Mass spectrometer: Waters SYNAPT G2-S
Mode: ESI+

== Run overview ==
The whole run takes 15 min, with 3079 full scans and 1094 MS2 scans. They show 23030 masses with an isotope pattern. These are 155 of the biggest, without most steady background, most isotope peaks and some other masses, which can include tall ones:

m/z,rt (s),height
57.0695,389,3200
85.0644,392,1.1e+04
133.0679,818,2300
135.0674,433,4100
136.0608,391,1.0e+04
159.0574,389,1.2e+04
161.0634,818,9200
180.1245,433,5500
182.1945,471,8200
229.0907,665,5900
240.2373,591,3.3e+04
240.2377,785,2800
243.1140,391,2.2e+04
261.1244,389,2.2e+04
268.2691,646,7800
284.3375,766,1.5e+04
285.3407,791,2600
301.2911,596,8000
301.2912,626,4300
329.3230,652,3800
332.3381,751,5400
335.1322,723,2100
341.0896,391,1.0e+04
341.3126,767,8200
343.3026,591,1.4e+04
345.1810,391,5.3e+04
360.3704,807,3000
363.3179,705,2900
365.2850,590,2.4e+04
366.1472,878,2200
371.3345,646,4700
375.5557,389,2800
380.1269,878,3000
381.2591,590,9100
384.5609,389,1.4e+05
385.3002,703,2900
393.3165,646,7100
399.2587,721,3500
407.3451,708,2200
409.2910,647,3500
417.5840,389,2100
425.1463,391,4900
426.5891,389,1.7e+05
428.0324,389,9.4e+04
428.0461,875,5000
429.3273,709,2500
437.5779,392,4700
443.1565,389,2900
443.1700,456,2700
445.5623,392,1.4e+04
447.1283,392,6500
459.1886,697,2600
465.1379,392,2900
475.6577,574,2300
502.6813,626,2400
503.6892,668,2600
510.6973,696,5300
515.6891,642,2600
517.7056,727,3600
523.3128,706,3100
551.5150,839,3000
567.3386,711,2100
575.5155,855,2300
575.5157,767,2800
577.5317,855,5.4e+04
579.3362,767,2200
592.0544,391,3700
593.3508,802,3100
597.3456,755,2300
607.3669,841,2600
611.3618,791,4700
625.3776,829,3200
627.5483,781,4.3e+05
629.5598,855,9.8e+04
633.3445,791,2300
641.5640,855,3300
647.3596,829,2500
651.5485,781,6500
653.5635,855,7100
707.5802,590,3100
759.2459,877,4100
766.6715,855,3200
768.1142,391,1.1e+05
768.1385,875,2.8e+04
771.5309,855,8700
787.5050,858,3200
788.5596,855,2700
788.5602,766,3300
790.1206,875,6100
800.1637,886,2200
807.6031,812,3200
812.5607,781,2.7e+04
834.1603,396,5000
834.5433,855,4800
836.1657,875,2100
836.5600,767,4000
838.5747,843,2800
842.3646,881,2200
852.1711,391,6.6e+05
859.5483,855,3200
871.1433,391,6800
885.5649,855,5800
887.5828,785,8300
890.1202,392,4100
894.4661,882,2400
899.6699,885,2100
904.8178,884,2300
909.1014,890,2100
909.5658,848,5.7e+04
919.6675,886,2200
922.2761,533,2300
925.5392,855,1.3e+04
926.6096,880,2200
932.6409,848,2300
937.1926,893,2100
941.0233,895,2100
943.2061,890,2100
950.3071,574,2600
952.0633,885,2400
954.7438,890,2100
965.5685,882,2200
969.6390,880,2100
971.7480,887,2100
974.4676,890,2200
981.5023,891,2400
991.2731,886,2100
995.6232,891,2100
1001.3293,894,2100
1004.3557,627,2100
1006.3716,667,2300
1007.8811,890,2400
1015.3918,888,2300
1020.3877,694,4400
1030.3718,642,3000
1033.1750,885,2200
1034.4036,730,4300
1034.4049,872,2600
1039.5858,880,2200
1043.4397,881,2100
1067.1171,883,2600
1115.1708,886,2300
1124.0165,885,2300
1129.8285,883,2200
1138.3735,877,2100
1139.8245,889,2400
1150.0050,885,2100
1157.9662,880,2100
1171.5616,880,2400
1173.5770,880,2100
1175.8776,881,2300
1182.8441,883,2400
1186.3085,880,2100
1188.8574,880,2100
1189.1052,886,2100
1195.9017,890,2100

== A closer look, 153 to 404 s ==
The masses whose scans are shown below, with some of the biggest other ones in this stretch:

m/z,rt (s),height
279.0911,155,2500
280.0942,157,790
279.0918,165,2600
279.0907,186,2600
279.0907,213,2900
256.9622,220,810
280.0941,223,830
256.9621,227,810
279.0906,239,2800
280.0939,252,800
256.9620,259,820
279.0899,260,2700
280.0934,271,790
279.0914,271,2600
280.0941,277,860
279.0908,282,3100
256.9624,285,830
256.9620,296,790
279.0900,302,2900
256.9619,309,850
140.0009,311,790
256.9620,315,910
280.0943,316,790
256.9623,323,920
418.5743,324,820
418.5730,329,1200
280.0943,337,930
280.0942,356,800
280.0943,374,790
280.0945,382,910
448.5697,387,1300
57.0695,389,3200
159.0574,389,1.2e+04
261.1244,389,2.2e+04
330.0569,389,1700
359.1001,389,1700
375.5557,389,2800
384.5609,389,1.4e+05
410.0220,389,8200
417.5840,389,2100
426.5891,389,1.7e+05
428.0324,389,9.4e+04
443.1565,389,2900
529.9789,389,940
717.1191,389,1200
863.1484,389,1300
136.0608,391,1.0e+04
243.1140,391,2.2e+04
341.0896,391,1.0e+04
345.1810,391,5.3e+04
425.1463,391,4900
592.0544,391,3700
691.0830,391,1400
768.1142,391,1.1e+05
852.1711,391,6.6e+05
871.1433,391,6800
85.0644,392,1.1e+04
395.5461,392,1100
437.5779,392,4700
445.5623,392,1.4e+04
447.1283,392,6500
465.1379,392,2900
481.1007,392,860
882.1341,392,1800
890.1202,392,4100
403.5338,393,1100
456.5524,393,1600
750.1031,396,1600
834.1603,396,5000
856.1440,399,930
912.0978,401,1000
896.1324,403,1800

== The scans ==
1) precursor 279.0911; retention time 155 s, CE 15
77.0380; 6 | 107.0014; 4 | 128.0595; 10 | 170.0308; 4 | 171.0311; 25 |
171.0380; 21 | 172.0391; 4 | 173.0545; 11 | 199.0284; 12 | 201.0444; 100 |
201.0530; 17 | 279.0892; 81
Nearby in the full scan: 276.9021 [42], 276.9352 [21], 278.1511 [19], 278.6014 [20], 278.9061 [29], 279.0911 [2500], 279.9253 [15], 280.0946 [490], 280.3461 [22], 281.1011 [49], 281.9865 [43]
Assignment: Likely Triphenylphosphine oxide, O=P(c1ccccc1)(c1ccccc1)c1ccccc1 (C18H15OP, [M+H]+). Estimated probability 0.78. Class: Benzene and substituted derivatives. A better scan would help confirm this.
Candidates for C18H15OP [M+H]+, with the chance of each:
Triphenylphosphine oxide, O=P(c1ccccc1)(c1ccccc1)c1ccccc1: 0.78
other: 0.22
Peaks:
199.0284 C12H8OP+ (loss of C6H8)
201.0444 C12H10OP+ (loss of C6H6)
279.0892 precursor

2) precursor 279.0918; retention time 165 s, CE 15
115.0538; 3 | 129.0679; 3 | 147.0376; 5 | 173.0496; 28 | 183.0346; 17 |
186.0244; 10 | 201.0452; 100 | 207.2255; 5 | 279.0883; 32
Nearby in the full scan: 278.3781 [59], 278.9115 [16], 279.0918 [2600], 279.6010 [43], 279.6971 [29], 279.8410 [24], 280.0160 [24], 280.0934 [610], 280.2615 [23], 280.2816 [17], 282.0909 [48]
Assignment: Tentatively Triphenylphosphine oxide, O=P(c1ccccc1)(c1ccccc1)c1ccccc1 (C18H15OP, [M+H]+). Estimated probability 0.69. Class: Benzene and substituted derivatives.
Candidates for C18H15OP [M+H]+, with the chance of each:
Triphenylphosphine oxide, O=P(c1ccccc1)(c1ccccc1)c1ccccc1: 0.69
other: 0.31
Peaks:
201.0452 C12H10OP+ (loss of C6H6)

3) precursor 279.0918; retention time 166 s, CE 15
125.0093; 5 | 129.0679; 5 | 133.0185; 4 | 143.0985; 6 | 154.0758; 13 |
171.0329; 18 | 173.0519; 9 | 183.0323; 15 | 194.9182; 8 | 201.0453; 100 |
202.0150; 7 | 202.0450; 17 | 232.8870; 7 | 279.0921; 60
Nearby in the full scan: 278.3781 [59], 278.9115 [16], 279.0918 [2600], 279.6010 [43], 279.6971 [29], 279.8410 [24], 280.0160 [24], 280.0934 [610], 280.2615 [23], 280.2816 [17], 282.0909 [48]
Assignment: Ion C18H16OP+, likely [M+H]+ of C18H15OP; structure open. Estimated probability 0.93. Class: Benzene and substituted derivatives. A better scan would help confirm this.
Candidates for C18H15OP [M+H]+, with the chance of each:
Triphenylphosphine oxide, O=P(c1ccccc1)(c1ccccc1)c1ccccc1: 0.10
other: 0.90
Peaks:
201.0453 C12H10OP+ (loss of C6H6)
279.0921 precursor

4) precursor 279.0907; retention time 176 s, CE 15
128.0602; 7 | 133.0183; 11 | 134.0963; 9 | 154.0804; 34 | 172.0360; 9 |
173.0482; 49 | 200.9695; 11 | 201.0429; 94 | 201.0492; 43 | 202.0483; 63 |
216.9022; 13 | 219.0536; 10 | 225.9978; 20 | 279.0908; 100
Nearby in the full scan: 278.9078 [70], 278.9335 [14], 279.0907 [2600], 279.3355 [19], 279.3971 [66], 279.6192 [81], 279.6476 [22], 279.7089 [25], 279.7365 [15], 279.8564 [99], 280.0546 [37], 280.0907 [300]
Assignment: Tentatively Triphenylphosphine oxide, O=P(c1ccccc1)(c1ccccc1)c1ccccc1 (C18H15OP, [M+H]+). Some main peaks are unassigned, so the spectrum may be mixed.

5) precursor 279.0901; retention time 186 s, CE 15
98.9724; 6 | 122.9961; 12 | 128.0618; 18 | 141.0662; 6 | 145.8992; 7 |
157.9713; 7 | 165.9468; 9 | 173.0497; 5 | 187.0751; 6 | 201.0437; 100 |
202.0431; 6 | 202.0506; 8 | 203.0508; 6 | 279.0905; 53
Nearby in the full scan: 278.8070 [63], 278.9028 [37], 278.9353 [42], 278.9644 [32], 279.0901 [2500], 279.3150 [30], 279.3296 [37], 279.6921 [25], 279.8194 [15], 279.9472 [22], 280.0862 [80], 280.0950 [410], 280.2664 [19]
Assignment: Tentatively Triphenylphosphine oxide, O=P(c1ccccc1)(c1ccccc1)c1ccccc1 (C18H15OP, [M+H]+). Estimated probability 0.58. Class: Benzene and substituted derivatives. A better scan would help confirm this.
Candidates for C18H15OP [M+H]+, with the chance of each:
Triphenylphosphine oxide, O=P(c1ccccc1)(c1ccccc1)c1ccccc1: 0.58
other: 0.42
Peaks:
201.0437 C12H10OP+ (loss of C6H6)
279.0905 precursor

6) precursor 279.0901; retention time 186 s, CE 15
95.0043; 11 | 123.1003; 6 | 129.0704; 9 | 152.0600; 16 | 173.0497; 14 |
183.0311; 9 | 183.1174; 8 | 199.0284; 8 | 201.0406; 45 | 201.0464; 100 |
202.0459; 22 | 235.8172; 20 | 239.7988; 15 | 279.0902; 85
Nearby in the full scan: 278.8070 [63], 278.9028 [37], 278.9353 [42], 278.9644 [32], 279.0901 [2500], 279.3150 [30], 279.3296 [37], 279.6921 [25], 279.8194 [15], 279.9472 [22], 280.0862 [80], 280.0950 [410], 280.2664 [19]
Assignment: Ion C18H16OP+, likely [M+H]+ of C18H15OP; structure open. Estimated probability 0.93. Class: Benzene and substituted derivatives. A better scan would help confirm this.
Candidates for C18H15OP [M+H]+, with the chance of each:
Triphenylphosphine oxide, O=P(c1ccccc1)(c1ccccc1)c1ccccc1: 0.10
other: 0.90
Peaks:
199.0284 C12H8OP+ (loss of C6H8)
201.0464 C12H10OP+ (loss of C6H6)
279.0902 precursor

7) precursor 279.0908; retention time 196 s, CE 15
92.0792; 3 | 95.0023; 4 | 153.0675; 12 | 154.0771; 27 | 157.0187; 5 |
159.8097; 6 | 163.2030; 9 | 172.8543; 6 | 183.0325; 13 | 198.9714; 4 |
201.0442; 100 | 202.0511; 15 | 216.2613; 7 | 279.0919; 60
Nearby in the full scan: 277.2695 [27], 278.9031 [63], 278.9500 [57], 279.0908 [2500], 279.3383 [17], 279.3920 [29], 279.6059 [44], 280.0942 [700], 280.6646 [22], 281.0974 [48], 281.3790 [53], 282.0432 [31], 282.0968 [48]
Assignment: Tentatively Triphenylphosphine oxide, O=P(c1ccccc1)(c1ccccc1)c1ccccc1 (C18H15OP, [M+H]+). Estimated probability 0.69. Class: Benzene and substituted derivatives.
Candidates for C18H15OP [M+H]+, with the chance of each:
Triphenylphosphine oxide, O=P(c1ccccc1)(c1ccccc1)c1ccccc1: 0.69
other: 0.31
Peaks:
201.0442 C12H10OP+ (loss of C6H6)
279.0919 precursor

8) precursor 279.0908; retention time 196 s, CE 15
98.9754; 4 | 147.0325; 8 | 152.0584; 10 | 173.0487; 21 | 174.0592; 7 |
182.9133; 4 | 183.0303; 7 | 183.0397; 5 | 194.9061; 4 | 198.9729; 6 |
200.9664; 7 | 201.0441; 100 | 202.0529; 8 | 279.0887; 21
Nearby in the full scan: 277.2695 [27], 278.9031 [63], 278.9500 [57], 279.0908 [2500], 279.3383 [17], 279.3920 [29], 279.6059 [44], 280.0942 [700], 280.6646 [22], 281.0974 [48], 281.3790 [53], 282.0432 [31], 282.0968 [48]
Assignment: Tentatively Triphenylphosphine oxide, O=P(c1ccccc1)(c1ccccc1)c1ccccc1 (C18H15OP, [M+H]+). A better scan would help confirm this. Estimated probability 0.67.
Candidates for C18H15OP [M+H]+, with the chance of each:
Triphenylphosphine oxide, O=P(c1ccccc1)(c1ccccc1)c1ccccc1: 0.67
other: 0.33
Peaks:
201.0441 C12H10OP+ (loss of C6H6)

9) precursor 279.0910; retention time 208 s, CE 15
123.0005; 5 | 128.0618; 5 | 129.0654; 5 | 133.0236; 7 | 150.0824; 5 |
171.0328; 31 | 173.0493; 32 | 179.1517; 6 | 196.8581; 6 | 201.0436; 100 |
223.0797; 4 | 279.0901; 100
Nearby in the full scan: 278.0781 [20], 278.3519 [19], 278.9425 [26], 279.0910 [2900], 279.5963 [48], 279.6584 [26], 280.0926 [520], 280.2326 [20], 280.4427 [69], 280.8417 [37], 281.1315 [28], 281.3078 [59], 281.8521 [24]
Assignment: Likely Triphenylphosphine oxide, O=P(c1ccccc1)(c1ccccc1)c1ccccc1 (C18H15OP, [M+H]+). Estimated probability 0.72.
Candidates for C18H15OP [M+H]+, with the chance of each:
Triphenylphosphine oxide, O=P(c1ccccc1)(c1ccccc1)c1ccccc1: 0.72
other: 0.28
Peaks:
123.0005 C6H4OP+
201.0436 C12H10OP+ (loss of C6H6)
279.0901 precursor

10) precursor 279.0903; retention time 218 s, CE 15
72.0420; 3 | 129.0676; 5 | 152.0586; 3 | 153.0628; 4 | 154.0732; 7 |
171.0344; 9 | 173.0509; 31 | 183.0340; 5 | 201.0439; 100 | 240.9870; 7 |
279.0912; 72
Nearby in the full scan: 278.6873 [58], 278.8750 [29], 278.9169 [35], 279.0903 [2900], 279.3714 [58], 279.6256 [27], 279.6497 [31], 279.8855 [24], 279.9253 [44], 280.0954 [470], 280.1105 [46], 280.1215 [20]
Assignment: Likely Triphenylphosphine oxide, O=P(c1ccccc1)(c1ccccc1)c1ccccc1 (C18H15OP, [M+H]+). Estimated probability 0.72. Class: Benzene and substituted derivatives.
Candidates for C18H15OP [M+H]+, with the chance of each:
Triphenylphosphine oxide, O=P(c1ccccc1)(c1ccccc1)c1ccccc1: 0.72
other: 0.28
Peaks:
201.0439 C12H10OP+ (loss of C6H6)
279.0912 precursor

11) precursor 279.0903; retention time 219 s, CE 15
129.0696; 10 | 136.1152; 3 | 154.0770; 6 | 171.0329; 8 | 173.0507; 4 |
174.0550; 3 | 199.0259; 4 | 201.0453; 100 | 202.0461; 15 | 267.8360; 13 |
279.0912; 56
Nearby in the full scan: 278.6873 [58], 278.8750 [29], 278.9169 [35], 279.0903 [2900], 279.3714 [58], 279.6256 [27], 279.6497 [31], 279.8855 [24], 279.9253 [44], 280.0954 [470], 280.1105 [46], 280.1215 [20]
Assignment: Likely Triphenylphosphine oxide, O=P(c1ccccc1)(c1ccccc1)c1ccccc1 (C18H15OP, [M+H]+). Estimated probability 0.73. Class: Benzene and substituted derivatives.
Candidates for C18H15OP [M+H]+, with the chance of each:
Triphenylphosphine oxide, O=P(c1ccccc1)(c1ccccc1)c1ccccc1: 0.73
other: 0.27
Peaks:
201.0453 C12H10OP+ (loss of C6H6)
279.0912 precursor

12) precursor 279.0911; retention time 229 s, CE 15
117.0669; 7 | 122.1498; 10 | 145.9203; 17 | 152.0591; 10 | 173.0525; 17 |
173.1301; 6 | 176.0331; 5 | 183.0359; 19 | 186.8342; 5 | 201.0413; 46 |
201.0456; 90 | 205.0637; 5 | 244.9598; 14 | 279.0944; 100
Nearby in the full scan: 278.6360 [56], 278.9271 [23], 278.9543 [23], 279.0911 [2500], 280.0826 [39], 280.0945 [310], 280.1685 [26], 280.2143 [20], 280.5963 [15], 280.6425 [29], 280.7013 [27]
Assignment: Tentatively Triphenylphosphine oxide, O=P(c1ccccc1)(c1ccccc1)c1ccccc1 or a related isomer (C18H15OP, [M+H]+). Estimated probability 0.58.
Candidates for C18H15OP [M+H]+, with the chance of each:
Triphenylphosphine oxide, O=P(c1ccccc1)(c1ccccc1)c1ccccc1: 0.45
other: 0.55
Peaks:
201.0456 C12H10OP+ (loss of C6H6)
279.0944 precursor

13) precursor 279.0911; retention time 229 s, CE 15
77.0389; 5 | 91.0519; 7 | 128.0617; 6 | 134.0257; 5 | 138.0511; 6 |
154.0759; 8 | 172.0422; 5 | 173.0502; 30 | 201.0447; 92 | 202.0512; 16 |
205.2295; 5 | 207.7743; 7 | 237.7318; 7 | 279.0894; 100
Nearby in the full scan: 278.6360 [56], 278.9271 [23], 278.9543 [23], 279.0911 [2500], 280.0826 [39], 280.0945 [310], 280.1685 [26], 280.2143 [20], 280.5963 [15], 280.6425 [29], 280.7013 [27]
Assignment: Tentatively Triphenylphosphine oxide, O=P(c1ccccc1)(c1ccccc1)c1ccccc1 (C18H15OP, [M+H]+). Estimated probability 0.68. Class: Benzene and substituted derivatives.
Candidates for C18H15OP [M+H]+, with the chance of each:
Triphenylphosphine oxide, O=P(c1ccccc1)(c1ccccc1)c1ccccc1: 0.68
other: 0.32
Peaks:
201.0447 C12H10OP+ (loss of C6H6)
279.0894 precursor

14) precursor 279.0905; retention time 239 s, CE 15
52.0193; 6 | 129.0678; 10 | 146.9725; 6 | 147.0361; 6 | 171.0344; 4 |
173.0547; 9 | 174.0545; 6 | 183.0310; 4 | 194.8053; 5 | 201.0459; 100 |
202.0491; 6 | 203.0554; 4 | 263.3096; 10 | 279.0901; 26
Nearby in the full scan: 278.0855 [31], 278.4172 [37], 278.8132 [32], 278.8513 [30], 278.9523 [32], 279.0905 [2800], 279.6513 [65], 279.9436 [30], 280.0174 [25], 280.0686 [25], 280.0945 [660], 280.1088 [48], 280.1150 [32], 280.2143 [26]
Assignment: Tentatively Triphenylphosphine oxide, O=P(c1ccccc1)(c1ccccc1)c1ccccc1 (C18H15OP, [M+H]+). Estimated probability 0.50. Class: Benzene and substituted derivatives.
Candidates for C18H15OP [M+H]+, with the chance of each:
Triphenylphosphine oxide, O=P(c1ccccc1)(c1ccccc1)c1ccccc1: 0.50
other: 0.50
Peaks:
201.0459 C12H10OP+ (loss of C6H6)
279.0901 precursor

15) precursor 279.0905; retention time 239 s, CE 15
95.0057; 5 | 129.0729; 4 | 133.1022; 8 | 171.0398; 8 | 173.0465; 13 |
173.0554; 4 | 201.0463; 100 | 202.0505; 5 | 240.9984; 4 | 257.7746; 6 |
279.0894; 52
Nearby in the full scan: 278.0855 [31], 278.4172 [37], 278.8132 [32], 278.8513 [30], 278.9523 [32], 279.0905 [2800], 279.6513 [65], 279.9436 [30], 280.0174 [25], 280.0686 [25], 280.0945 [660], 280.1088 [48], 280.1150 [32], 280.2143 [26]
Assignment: Likely Triphenylphosphine oxide, O=P(c1ccccc1)(c1ccccc1)c1ccccc1 (C18H15OP, [M+H]+). Estimated probability 0.71.
Candidates for C18H15OP [M+H]+, with the chance of each:
Triphenylphosphine oxide, O=P(c1ccccc1)(c1ccccc1)c1ccccc1: 0.71
other: 0.29
Peaks:
201.0463 C12H10OP+ (loss of C6H6)
279.0894 precursor

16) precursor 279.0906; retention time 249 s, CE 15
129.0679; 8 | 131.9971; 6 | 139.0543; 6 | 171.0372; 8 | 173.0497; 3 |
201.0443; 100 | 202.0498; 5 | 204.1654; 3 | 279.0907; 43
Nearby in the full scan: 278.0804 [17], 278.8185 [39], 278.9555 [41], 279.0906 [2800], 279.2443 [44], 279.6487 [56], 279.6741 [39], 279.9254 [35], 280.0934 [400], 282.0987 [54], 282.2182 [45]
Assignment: Likely Triphenylphosphine oxide, O=P(c1ccccc1)(c1ccccc1)c1ccccc1 (C18H15OP, [M+H]+). Estimated probability 0.72.
Candidates for C18H15OP [M+H]+, with the chance of each:
Triphenylphosphine oxide, O=P(c1ccccc1)(c1ccccc1)c1ccccc1: 0.72
other: 0.28
Peaks:
201.0443 C12H10OP+ (loss of C6H6)
279.0907 precursor

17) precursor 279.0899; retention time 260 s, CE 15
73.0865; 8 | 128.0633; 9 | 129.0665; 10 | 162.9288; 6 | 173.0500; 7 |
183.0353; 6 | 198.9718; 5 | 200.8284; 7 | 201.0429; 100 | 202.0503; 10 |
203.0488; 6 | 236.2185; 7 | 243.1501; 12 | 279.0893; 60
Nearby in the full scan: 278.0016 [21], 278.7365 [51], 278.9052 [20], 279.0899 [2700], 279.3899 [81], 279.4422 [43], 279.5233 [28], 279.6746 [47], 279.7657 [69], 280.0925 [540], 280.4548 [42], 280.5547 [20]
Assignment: The ion is C18H16OP+. A better scan would help confirm this. Some main peaks are unassigned, so the spectrum may be mixed.

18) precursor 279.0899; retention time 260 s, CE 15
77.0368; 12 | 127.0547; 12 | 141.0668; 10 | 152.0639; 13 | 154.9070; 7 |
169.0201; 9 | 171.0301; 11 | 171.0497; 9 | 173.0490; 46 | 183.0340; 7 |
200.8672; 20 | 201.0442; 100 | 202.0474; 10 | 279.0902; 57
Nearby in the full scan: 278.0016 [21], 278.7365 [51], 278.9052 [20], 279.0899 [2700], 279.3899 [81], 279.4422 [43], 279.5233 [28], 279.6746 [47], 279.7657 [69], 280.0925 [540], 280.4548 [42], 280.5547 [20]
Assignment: Tentatively Triphenylphosphine oxide, O=P(c1ccccc1)(c1ccccc1)c1ccccc1 (C18H15OP, [M+H]+). Estimated probability 0.64. Class: Benzene and substituted derivatives.
Candidates for C18H15OP [M+H]+, with the chance of each:
Triphenylphosphine oxide, O=P(c1ccccc1)(c1ccccc1)c1ccccc1: 0.64
other: 0.36
Peaks:
201.0442 C12H10OP+ (loss of C6H6)
279.0902 precursor

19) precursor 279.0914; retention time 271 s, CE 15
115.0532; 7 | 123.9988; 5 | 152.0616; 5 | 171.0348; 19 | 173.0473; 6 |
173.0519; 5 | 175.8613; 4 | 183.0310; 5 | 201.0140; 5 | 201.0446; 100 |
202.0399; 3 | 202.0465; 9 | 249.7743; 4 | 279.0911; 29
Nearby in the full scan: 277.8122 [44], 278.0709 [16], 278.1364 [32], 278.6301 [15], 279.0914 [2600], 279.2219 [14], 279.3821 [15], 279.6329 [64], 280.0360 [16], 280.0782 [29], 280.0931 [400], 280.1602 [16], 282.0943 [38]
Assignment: Likely Triphenylphosphine oxide, O=P(c1ccccc1)(c1ccccc1)c1ccccc1 (C18H15OP, [M+H]+). Estimated probability 0.72.
Candidates for C18H15OP [M+H]+, with the chance of each:
Triphenylphosphine oxide, O=P(c1ccccc1)(c1ccccc1)c1ccccc1: 0.72
other: 0.28
Peaks:
201.0446 C12H10OP+ (loss of C6H6)
279.0911 precursor

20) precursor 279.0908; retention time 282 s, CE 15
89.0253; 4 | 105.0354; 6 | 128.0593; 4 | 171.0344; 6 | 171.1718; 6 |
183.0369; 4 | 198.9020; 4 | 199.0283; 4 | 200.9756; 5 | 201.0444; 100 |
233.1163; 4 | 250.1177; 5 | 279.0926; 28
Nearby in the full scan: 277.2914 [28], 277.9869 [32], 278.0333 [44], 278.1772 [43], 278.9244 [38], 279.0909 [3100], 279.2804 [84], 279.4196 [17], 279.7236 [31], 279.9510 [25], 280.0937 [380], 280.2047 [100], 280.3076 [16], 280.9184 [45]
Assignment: Tentatively Triphenylphosphine oxide, O=P(c1ccccc1)(c1ccccc1)c1ccccc1 (C18H15OP, [M+H]+). Estimated probability 0.50.
Candidates for C18H15OP [M+H]+, with the chance of each:
Triphenylphosphine oxide, O=P(c1ccccc1)(c1ccccc1)c1ccccc1: 0.50
other: 0.50
Peaks:
201.0444 C12H10OP+ (loss of C6H6)
279.0926 precursor

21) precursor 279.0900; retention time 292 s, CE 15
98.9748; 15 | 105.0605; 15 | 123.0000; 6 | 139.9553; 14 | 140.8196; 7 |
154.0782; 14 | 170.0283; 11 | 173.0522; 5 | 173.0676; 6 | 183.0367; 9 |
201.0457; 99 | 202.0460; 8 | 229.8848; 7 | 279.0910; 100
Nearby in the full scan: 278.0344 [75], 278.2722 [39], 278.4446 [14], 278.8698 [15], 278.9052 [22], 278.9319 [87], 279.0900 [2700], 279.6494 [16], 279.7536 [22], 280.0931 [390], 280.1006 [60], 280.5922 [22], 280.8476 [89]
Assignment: Tentatively Triphenylphosphine oxide, O=P(c1ccccc1)(c1ccccc1)c1ccccc1 (C18H15OP, [M+H]+). Estimated probability 0.64. Class: Benzene and substituted derivatives.
Candidates for C18H15OP [M+H]+, with the chance of each:
Triphenylphosphine oxide, O=P(c1ccccc1)(c1ccccc1)c1ccccc1: 0.64
other: 0.36
Peaks:
123.0000 C6H4OP+
201.0457 C12H10OP+ (loss of C6H6)
279.0910 precursor

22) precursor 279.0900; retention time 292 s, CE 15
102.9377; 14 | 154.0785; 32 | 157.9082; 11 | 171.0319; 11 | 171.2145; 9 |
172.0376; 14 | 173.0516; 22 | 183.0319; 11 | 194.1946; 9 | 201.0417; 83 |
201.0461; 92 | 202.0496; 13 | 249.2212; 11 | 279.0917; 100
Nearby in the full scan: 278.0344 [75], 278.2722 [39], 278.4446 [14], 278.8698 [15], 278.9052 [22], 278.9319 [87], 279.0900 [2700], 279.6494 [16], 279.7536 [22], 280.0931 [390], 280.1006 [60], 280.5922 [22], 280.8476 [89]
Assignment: The ion is C18H16OP+. A better scan would help confirm this.

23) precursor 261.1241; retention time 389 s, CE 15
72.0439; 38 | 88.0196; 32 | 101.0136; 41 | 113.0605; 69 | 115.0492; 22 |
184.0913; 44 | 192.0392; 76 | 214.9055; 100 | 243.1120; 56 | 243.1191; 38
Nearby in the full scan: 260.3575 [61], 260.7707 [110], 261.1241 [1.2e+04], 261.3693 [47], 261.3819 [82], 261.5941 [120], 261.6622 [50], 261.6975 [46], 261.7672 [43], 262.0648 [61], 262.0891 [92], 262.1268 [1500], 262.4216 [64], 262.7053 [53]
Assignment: Losses from the precursor: H2O to 243.1120.

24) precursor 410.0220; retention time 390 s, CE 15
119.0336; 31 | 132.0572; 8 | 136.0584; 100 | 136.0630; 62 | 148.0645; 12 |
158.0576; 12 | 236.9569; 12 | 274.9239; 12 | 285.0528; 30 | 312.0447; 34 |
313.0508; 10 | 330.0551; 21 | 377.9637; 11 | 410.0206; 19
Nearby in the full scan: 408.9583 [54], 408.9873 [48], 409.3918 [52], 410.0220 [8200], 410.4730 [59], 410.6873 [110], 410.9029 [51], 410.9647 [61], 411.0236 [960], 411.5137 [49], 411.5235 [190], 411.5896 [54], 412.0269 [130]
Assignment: Ion formula probably C10H14N5O9P2+. Estimated probability 0.59.
Peaks:
330.0551 C10H13N5O6P+ (loss of HPO3)
410.0206 precursor

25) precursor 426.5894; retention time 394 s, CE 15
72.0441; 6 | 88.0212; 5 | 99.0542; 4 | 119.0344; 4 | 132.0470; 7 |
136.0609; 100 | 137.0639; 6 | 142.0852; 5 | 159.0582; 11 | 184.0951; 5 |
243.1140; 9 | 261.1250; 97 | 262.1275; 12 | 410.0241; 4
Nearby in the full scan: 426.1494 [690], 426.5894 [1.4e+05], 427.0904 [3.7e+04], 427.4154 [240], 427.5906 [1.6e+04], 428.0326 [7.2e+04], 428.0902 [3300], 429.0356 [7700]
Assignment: Likely multiply charged ion. Another ion of the same compound would help confirm this. Estimated probability 0.90.

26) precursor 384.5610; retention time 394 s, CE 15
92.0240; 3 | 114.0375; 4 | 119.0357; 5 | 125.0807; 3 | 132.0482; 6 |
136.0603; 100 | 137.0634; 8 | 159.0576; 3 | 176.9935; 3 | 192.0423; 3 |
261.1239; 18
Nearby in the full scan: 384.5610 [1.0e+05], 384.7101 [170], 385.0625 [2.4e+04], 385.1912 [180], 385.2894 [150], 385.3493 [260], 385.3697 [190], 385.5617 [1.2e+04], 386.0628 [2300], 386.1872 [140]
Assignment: Likely multiply charged ion. Another ion of the same compound would help confirm this. Estimated probability 0.90.

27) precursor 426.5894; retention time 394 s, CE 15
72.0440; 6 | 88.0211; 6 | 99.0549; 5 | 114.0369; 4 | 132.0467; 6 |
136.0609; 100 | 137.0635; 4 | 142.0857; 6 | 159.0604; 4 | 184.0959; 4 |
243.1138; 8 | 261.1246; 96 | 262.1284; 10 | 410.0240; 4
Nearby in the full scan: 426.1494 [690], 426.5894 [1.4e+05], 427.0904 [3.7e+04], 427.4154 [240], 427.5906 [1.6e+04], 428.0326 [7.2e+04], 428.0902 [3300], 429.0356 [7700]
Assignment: Likely multiply charged ion. Another ion of the same compound would help confirm this. Estimated probability 0.90.

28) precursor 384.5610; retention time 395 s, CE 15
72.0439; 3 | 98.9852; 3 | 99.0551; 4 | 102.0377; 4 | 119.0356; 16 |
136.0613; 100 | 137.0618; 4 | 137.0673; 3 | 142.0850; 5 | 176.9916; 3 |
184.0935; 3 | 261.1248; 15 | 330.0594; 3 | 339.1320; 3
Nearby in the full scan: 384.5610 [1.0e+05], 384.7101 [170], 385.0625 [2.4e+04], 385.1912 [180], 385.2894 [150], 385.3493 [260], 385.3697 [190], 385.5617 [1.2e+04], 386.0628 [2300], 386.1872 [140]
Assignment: Likely multiply charged ion. Another ion of the same compound would help confirm this. Estimated probability 0.90.

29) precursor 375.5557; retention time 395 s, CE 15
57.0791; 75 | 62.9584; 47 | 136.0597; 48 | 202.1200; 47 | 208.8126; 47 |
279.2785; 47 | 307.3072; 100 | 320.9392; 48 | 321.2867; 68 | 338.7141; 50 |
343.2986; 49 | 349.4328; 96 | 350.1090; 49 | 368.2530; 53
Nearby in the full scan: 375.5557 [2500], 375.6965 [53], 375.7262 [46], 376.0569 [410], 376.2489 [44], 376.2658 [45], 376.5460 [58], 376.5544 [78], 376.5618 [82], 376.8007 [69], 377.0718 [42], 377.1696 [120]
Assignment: Likely multiply charged ion. Another ion of the same compound would help confirm this. Estimated probability 0.90.

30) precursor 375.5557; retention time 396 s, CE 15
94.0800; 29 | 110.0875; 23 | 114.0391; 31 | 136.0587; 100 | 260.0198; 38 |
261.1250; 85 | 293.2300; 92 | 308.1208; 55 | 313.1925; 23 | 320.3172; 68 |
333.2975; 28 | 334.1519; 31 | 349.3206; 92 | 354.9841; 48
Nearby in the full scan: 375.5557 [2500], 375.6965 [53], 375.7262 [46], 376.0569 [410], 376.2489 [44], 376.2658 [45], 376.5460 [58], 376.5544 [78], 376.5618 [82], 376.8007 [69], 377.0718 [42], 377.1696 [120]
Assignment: Likely multiply charged ion. Another ion of the same compound would help confirm this. Estimated probability 0.90.

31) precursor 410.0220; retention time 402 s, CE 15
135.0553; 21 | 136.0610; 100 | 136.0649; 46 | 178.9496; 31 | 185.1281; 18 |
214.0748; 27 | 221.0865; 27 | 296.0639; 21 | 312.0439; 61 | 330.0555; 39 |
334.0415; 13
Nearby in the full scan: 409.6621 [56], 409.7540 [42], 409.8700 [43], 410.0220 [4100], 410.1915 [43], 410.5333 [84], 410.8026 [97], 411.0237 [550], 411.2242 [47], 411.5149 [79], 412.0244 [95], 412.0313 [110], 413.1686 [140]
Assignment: Ion formula probably C10H14N5O9P2+. Estimated probability 0.71.
Candidates for C10H15N5O10P2 [M+H-H2O]+, with the chance of each:
Adenosine 5'-diphosphate, Nc1ncnc2c1ncn2C1OC(COP(=O)(O)OP(=O)(O)O)C(O)C1O: 0.29
other: 0.71
Peaks:
296.0639 C10H10N5O6+
330.0555 C10H13N5O6P+ (loss of HPO3)

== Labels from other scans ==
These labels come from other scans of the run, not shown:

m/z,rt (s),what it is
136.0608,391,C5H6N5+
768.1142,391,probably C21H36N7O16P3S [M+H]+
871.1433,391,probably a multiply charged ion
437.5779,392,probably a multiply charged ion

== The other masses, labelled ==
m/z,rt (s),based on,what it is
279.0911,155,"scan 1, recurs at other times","likely Triphenylphosphine oxide, C18H15OP [M+H]+, usually a lab contaminant (perhaps background, or a peak's tail)"
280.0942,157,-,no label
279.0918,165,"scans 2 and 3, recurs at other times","tentatively Triphenylphosphine oxide, C18H15OP [M+H]+, usually a lab contaminant (perhaps background, or a peak's tail)"
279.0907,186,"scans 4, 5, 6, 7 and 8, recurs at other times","tentatively Triphenylphosphine oxide, C18H15OP [M+H]+ (the spectrum may be mixed), usually a lab contaminant (perhaps background, or a peak's tail)"
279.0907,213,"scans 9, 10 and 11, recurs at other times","likely Triphenylphosphine oxide, C18H15OP [M+H]+, usually a lab contaminant (perhaps background, or a peak's tail)"
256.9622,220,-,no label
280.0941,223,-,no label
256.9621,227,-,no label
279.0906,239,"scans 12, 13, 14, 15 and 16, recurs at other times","likely Triphenylphosphine oxide, C18H15OP [M+H]+, usually a lab contaminant (perhaps background, or a peak's tail)"
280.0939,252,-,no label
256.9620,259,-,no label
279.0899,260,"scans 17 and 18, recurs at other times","tentatively Triphenylphosphine oxide, C18H15OP [M+H]+, usually a lab contaminant (perhaps background, or a peak's tail)"
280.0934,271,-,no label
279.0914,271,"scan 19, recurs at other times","likely Triphenylphosphine oxide, C18H15OP [M+H]+, usually a lab contaminant (perhaps background, or a peak's tail)"
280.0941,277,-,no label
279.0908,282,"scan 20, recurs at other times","tentatively Triphenylphosphine oxide, C18H15OP [M+H]+, usually a lab contaminant (perhaps background, or a peak's tail)"
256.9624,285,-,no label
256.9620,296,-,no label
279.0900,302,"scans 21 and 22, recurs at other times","tentatively Triphenylphosphine oxide, C18H15OP [M+H]+, usually a lab contaminant (perhaps background, or a peak's tail)"
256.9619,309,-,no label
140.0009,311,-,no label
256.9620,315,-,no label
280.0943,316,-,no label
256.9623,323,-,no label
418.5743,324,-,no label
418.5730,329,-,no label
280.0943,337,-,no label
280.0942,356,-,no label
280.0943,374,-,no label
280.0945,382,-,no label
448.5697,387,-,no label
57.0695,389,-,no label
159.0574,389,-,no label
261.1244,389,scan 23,no label
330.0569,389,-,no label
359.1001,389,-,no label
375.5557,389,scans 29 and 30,probably a multiply charged ion
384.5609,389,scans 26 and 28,probably a multiply charged ion
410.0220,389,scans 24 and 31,tentatively C10H14N5O9P2+
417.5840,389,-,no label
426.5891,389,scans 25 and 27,probably a multiply charged ion
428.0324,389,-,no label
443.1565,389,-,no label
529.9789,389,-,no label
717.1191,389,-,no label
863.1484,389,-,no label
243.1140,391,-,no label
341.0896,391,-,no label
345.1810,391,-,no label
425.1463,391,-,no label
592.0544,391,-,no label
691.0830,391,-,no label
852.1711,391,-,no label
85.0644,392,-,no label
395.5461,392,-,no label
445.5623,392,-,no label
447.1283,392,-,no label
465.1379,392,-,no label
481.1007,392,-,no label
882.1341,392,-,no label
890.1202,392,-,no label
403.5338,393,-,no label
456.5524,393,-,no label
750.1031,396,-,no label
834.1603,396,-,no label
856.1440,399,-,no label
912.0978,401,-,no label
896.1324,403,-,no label